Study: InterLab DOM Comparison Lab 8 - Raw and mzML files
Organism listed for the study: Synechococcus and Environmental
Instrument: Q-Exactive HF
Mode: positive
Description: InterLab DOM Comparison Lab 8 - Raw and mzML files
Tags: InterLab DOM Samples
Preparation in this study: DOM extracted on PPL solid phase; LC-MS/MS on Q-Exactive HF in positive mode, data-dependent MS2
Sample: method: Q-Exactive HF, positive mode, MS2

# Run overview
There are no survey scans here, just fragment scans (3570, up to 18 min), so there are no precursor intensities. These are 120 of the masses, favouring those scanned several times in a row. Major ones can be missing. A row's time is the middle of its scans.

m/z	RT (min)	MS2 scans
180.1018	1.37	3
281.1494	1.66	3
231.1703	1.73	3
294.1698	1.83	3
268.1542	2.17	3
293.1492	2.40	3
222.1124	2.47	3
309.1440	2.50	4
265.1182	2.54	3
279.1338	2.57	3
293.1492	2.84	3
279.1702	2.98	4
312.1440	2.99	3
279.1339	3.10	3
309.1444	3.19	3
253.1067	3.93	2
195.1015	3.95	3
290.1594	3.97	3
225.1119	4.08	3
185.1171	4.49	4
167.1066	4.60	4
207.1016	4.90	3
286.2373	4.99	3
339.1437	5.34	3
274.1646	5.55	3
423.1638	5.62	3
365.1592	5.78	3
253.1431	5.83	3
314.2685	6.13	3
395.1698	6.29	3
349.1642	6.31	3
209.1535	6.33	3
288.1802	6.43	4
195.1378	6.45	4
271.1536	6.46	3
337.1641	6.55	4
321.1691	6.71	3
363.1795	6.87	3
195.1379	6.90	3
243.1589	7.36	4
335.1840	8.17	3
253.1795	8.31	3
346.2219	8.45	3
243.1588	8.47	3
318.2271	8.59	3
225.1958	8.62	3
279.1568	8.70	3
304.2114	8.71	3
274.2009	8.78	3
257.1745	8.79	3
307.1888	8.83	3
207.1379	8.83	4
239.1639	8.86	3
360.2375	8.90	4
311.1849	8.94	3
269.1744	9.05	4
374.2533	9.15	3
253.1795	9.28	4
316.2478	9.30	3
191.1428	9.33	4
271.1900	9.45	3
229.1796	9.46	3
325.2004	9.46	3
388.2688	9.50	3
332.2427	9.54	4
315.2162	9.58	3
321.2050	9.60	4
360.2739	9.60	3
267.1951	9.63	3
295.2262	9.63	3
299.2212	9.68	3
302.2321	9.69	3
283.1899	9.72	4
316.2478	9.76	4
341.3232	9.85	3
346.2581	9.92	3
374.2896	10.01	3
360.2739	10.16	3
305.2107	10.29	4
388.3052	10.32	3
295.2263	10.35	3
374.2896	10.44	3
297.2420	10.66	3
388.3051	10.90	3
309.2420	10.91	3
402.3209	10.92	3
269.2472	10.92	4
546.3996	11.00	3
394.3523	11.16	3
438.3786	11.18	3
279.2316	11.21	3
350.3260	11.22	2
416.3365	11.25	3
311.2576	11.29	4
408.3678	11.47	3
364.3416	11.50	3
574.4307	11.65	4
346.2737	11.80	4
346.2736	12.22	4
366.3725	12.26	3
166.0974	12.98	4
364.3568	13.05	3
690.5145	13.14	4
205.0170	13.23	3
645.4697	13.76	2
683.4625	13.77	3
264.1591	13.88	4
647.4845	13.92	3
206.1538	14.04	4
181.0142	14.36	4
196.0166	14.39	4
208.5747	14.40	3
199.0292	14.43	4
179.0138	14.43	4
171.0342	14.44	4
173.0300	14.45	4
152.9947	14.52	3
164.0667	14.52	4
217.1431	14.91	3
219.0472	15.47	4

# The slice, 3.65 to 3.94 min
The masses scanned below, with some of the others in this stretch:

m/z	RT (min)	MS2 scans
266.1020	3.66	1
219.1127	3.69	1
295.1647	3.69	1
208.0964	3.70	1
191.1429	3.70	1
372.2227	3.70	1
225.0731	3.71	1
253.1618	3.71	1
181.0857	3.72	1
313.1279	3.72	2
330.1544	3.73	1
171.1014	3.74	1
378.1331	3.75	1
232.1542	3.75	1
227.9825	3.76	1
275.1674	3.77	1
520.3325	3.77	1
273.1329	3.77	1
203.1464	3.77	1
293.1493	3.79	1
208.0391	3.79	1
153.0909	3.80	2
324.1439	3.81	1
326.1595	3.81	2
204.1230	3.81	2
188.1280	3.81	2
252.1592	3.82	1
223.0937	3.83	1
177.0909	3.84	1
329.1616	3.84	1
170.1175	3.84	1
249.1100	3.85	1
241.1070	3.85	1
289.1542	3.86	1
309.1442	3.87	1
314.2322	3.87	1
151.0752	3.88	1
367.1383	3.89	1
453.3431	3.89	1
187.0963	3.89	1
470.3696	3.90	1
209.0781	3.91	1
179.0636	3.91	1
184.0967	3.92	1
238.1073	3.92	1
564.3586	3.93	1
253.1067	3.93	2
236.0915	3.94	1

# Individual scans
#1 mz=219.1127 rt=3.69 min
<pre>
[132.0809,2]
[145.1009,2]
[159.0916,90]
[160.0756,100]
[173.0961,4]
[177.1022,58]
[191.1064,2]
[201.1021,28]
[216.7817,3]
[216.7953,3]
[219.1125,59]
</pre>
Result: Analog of C5:0 Serotonin (CCCCC(=O)NCCc1c[nH]c2ccc(O)cc12); mass difference -42.0470, -C3H6. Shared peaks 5, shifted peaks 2. Formula C12H14N2O2, [M+H]+. Treat the relationship as a lead only.

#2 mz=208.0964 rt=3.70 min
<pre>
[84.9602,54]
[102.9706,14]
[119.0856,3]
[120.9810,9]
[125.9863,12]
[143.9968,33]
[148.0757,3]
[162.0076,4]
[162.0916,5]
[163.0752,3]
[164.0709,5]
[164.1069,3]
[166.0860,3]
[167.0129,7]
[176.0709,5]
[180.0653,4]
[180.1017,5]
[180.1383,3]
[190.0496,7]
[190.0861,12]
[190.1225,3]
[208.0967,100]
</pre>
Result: Mass differences fit H2O to 190.0861, CH2O2 to 162.0916. Ion formula probably C11H14NO3+. The call may need more than this one scan.

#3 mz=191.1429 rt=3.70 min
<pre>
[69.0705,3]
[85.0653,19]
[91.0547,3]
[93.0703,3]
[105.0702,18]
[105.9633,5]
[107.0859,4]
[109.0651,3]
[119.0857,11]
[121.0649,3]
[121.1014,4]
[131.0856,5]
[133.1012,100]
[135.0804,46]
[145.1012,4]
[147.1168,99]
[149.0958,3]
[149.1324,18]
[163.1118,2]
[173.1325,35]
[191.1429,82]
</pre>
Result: Ion formula C13H19O+; adduct and structure open.

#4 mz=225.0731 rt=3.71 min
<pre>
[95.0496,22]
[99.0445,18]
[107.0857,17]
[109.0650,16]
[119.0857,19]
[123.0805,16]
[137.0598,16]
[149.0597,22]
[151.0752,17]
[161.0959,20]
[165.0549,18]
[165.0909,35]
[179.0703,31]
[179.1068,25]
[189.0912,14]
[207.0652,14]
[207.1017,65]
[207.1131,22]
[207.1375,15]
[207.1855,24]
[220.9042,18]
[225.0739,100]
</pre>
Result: Ion formula probably C9H14NaO5+.

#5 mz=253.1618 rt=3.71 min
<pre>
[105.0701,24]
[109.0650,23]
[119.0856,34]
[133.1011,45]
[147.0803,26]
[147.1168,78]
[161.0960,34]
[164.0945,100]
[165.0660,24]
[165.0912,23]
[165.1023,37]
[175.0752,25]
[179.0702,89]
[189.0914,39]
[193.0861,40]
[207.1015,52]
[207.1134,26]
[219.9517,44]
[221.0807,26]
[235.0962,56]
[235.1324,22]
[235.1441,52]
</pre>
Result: Fragments with one fitting formula: 147.1168 C11H15+, 133.1011 C10H13+, 119.0856 C9H11+, 109.0650 C7H9O+, 105.0701 C8H9+.

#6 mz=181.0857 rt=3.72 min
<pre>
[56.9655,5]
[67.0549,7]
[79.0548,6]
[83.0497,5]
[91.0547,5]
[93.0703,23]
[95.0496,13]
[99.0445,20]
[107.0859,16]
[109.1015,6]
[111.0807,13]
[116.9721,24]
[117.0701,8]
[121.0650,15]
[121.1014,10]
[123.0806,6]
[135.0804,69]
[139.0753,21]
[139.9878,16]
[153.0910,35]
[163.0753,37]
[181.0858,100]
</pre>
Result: Ion formula C10H13O3+; adduct and structure open.

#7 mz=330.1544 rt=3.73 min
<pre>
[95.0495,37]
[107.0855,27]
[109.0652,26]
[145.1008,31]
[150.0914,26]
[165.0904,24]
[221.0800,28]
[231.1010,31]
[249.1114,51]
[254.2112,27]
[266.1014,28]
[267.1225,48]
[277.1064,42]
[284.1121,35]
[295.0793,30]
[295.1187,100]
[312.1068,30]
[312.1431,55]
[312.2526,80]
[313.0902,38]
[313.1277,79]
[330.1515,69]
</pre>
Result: Ion formula C15H24NO7+; adduct and structure open.

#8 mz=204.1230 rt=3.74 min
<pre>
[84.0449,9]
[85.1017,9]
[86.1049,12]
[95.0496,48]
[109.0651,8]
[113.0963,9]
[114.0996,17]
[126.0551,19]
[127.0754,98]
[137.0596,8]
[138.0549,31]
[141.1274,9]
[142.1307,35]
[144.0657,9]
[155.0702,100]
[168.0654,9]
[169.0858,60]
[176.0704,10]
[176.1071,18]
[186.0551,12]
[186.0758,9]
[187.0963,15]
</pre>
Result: Ion formula C9H18NO4+; adduct and structure open.

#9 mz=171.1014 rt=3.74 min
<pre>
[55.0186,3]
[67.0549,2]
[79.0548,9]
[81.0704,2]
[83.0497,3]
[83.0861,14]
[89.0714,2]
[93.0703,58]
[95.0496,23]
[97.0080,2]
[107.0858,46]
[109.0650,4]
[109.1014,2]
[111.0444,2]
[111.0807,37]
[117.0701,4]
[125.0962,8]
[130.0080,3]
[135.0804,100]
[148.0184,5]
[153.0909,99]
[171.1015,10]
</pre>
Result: Ion formula C9H15O3+; adduct and structure open.

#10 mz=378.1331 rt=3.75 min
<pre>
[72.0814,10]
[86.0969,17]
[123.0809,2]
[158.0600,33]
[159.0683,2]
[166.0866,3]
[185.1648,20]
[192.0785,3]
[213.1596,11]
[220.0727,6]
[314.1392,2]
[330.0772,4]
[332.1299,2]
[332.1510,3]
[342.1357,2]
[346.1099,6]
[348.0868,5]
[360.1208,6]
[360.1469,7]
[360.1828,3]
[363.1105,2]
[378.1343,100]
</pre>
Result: Likely formula C22H19NO5 ([M+H]+, ion C22H20NO5+).

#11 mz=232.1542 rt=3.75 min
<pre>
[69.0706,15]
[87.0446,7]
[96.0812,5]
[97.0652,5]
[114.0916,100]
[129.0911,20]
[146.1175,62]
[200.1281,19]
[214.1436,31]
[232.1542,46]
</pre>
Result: Ion formula C11H22NO4+; adduct and structure open. Class: Fatty Acyls.

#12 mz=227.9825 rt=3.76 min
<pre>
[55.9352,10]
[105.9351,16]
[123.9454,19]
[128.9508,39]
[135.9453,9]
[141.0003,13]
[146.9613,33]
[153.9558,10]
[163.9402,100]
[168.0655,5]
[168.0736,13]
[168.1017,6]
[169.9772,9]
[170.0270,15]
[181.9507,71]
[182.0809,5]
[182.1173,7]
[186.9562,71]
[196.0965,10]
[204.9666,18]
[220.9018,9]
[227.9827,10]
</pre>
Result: Likely inorganic or metal-containing ion.

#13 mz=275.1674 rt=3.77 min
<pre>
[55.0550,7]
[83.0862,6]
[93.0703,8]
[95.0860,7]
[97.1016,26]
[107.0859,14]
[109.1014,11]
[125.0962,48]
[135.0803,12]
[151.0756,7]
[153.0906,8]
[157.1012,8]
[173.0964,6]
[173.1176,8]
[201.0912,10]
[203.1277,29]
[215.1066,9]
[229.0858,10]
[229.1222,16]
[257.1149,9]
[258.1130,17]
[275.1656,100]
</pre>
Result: Fragments with one fitting formula: 173.1176 C9H17O3+, 125.0962 C8H13O+, 109.1014 C8H13+, 97.1016 C7H13+, 95.0860 C7H11+.

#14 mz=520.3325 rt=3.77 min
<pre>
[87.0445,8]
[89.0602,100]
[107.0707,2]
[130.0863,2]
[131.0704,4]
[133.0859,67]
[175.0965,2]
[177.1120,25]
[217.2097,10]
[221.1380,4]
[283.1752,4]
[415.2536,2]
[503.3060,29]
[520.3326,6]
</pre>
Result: Neutral formula C22H46O12 ([M+NH4]+); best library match undecaethylene glycol, SMILES OCCOCCOCCOCCOCCOCCOCCOCCOCCOCCOCCO. (Organic oxygen compounds / Organooxygen compounds)

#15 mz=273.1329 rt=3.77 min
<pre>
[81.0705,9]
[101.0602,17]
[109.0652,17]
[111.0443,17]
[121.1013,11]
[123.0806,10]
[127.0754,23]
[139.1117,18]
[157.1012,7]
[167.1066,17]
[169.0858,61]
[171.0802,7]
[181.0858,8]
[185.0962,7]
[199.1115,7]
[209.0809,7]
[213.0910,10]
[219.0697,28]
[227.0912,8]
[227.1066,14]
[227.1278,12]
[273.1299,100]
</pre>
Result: Mass differences fit CH2O2 to 227.1278, C2H6O to 227.0912, C6H10O4 to 127.0754. Fragments with one fitting formula: 139.1117 C9H15O+, 127.0754 C7H11O2+, 111.0443 C6H7O2+, 109.0652 C7H9O+, 101.0602 C5H9O2+.

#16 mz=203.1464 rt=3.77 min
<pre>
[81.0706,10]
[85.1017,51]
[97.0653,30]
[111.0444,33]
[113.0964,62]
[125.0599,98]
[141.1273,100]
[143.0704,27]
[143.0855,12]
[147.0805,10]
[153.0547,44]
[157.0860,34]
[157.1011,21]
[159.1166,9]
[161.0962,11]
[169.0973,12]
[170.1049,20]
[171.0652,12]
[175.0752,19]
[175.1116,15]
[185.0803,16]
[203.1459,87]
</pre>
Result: Ion formula probably C11H23OS+. The call may need more than this one scan.

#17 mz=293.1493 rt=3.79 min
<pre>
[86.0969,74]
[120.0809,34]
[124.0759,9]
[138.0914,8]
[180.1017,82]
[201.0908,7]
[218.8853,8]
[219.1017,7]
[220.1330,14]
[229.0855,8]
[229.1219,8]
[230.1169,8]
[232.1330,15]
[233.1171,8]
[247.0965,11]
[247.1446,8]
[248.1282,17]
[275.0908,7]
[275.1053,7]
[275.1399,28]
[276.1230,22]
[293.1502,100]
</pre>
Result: Ion formula probably C15H21N2O4+.

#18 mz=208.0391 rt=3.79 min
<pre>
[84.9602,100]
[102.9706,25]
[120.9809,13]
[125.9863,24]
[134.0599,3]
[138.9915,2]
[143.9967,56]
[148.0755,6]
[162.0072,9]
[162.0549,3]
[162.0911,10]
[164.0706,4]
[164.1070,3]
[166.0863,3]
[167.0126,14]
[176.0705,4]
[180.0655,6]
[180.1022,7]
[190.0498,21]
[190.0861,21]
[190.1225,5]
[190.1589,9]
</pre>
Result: Likely inorganic or metal-containing ion.

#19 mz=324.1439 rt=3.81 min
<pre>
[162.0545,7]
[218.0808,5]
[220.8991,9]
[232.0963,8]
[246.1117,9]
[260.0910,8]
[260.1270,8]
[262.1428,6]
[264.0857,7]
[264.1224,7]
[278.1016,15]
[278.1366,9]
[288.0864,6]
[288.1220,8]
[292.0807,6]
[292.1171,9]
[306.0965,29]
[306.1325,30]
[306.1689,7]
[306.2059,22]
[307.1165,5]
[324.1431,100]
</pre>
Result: Mass differences fit C2H6O to 278.1016, C2H4O2 to 264.1224. Likely formula C16H21NO6 ([M+H]+, ion C16H22NO6+).

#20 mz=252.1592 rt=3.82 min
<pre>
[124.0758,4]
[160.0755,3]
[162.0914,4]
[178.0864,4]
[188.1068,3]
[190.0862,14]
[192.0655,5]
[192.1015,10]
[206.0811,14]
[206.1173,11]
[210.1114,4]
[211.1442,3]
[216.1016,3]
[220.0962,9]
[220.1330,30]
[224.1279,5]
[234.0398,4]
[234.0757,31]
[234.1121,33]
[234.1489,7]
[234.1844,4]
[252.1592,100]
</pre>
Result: Mass differences fit H2O to 234.1489, C2H4 to 224.1279, CH4O to 220.1330, C2H6O to 206.1173. Ion formula probably C14H22NO3+.

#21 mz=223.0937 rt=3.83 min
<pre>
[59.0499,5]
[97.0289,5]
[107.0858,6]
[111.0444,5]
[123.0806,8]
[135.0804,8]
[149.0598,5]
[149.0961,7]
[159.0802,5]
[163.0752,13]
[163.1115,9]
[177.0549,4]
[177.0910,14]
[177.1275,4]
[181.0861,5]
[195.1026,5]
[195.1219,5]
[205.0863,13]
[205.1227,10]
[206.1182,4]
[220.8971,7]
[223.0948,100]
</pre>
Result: Ion formula probably C10H16NaO4+.

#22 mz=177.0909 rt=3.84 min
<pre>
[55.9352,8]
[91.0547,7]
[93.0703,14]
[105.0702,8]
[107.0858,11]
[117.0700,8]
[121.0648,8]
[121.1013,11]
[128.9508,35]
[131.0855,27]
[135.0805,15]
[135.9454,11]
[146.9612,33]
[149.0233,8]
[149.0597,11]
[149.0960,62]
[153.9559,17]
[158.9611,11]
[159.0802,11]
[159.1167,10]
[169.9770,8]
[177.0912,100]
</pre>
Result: Ion formula C11H13O2+; adduct and structure open.

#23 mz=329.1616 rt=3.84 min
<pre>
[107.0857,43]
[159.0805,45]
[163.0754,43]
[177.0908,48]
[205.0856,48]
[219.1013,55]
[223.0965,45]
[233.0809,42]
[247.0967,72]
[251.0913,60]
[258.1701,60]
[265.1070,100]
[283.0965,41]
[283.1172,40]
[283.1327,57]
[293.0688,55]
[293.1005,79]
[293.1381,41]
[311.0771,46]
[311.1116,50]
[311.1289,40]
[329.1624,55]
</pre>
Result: Reads as calcium adduct ion (CaC13H30O5Na+).

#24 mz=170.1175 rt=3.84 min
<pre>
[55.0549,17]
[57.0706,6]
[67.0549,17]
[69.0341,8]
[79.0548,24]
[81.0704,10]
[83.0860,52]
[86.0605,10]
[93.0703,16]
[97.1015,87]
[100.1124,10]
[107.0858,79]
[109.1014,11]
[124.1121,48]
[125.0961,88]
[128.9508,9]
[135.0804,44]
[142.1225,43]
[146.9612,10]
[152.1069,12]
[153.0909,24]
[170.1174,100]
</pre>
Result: Ion formula C9H16NO2+; adduct and structure open.

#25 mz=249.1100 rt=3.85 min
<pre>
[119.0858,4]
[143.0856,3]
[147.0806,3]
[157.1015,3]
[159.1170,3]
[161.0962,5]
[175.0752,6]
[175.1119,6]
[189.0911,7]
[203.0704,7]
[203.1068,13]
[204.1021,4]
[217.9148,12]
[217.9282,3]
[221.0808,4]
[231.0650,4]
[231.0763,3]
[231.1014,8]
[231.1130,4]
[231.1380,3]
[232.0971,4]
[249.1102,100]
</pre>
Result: Fragments with one fitting formula: 119.0858 C9H11+.

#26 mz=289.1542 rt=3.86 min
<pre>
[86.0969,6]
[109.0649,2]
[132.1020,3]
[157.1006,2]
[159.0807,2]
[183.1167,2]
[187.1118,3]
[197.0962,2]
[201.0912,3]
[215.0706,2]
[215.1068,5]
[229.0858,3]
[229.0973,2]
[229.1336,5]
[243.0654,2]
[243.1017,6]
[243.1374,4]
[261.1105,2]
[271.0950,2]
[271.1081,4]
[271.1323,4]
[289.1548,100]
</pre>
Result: Reads as calcium adduct ion (CaC10H25N4O3+).

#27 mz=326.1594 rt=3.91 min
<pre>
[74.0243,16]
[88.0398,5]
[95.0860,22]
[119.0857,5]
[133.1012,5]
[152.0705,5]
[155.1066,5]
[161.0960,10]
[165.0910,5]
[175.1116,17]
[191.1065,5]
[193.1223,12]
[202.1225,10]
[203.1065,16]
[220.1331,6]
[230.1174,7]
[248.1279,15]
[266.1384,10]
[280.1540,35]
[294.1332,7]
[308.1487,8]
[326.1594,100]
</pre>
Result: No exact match. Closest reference: 3-Pyrrolidineacetic acid, 2-carboxy-4-[(1Z,3E,5R)-5-carboxy-1-methyl-1,3-hexadien-1-yl]-, (2S,3S,4S)-, CC(=CC=CC(C)C(=O)O)C1CNC(C(=O)O)C1CC(=O)O ([M+H]+ 312.1442), shifted by +14.0157 (+CH2). (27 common, 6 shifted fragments) Formula C16H23NO6, [M+H]+. Suggests one more CH2 (methylated form or homolog). The formula is firmer than the structure.

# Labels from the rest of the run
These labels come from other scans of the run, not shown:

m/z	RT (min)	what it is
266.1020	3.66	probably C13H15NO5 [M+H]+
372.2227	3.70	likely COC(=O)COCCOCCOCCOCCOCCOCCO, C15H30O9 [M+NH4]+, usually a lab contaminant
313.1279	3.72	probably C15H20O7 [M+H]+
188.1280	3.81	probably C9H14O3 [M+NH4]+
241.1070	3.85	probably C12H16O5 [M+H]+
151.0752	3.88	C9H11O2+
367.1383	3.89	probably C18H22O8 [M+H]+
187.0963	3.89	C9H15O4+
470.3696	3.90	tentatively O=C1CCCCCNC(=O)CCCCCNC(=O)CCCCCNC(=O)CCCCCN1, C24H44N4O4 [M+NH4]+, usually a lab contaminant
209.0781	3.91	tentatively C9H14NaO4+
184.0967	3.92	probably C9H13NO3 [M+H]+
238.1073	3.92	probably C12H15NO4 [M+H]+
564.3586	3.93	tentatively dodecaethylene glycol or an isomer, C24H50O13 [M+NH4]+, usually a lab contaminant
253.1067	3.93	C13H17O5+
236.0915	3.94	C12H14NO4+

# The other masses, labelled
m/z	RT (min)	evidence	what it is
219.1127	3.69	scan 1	probably C12H14N2O2 [M+H]+
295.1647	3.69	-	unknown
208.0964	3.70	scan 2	tentatively C11H14NO3+
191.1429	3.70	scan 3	C13H19O+
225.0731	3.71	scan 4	tentatively C9H14NaO5+
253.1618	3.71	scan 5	unknown
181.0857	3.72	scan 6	C10H13O3+
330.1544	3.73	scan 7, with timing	probably [M+NH4]+ of the molecule that gives 313.1279 (C15H20O7)
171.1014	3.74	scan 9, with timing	probably [M+H]+ of the molecule that gives 188.1280 (C9H14O3)
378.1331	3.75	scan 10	probably C22H19NO5 [M+H]+
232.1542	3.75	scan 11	C11H22NO4+
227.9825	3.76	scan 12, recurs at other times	probably an inorganic or metal-containing ion (perhaps background, or a peak's tail)
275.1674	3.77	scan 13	unknown
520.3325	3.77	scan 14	putatively undecaethylene glycol, C22H46O12 [M+NH4]+, usually a lab contaminant
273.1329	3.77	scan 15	unknown
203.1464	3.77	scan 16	tentatively C11H23OS+
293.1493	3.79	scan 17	tentatively C15H21N2O4+
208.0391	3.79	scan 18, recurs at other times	probably an inorganic or metal-containing ion (perhaps background, or a peak's tail)
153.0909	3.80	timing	probably [M+H-H2O]+ of the molecule that gives 188.1280 (C9H14O3)
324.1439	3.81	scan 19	probably C16H21NO6 [M+H]+
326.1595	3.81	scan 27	probably C16H23NO6 [M+H]+
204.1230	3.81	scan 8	C9H18NO4+
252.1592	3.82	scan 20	tentatively C14H22NO3+
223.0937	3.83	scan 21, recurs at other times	tentatively C10H16NaO4+ (perhaps background, or a peak's tail)
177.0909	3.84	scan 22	C11H13O2+
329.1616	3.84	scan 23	probably a calcium adduct ion
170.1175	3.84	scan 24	C9H16NO2+
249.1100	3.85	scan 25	unknown
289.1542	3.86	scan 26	probably a calcium adduct ion
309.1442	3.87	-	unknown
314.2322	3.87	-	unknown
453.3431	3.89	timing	probably [M+H]+ of the molecule that gives 470.3696 (tentatively O=C1CCCCCNC(=O)CCCCCNC(=O)CCCCCNC(=O)CCCCCN1), usually a lab contaminant
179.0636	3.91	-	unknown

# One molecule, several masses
- At 3.72 min, 2 masses probably come from one molecule, C15H20O7: 313.1279 [M+H]+ and 330.1544 [M+NH4]+.
- At 3.81 min, 3 masses probably come from one molecule, C9H14O3: 188.1280 [M+NH4]+, 171.1014 [M+H]+ and 153.0909 [M+H-H2O]+.
- At 3.90 min, 2 masses probably come from one molecule, tentatively O=C1CCCCCNC(=O)CCCCCNC(=O)CCCCCNC(=O)CCCCCN1 (C24H44N4O4), usually a lab contaminant: 470.3696 [M+NH4]+ and 453.3431 [M+H]+.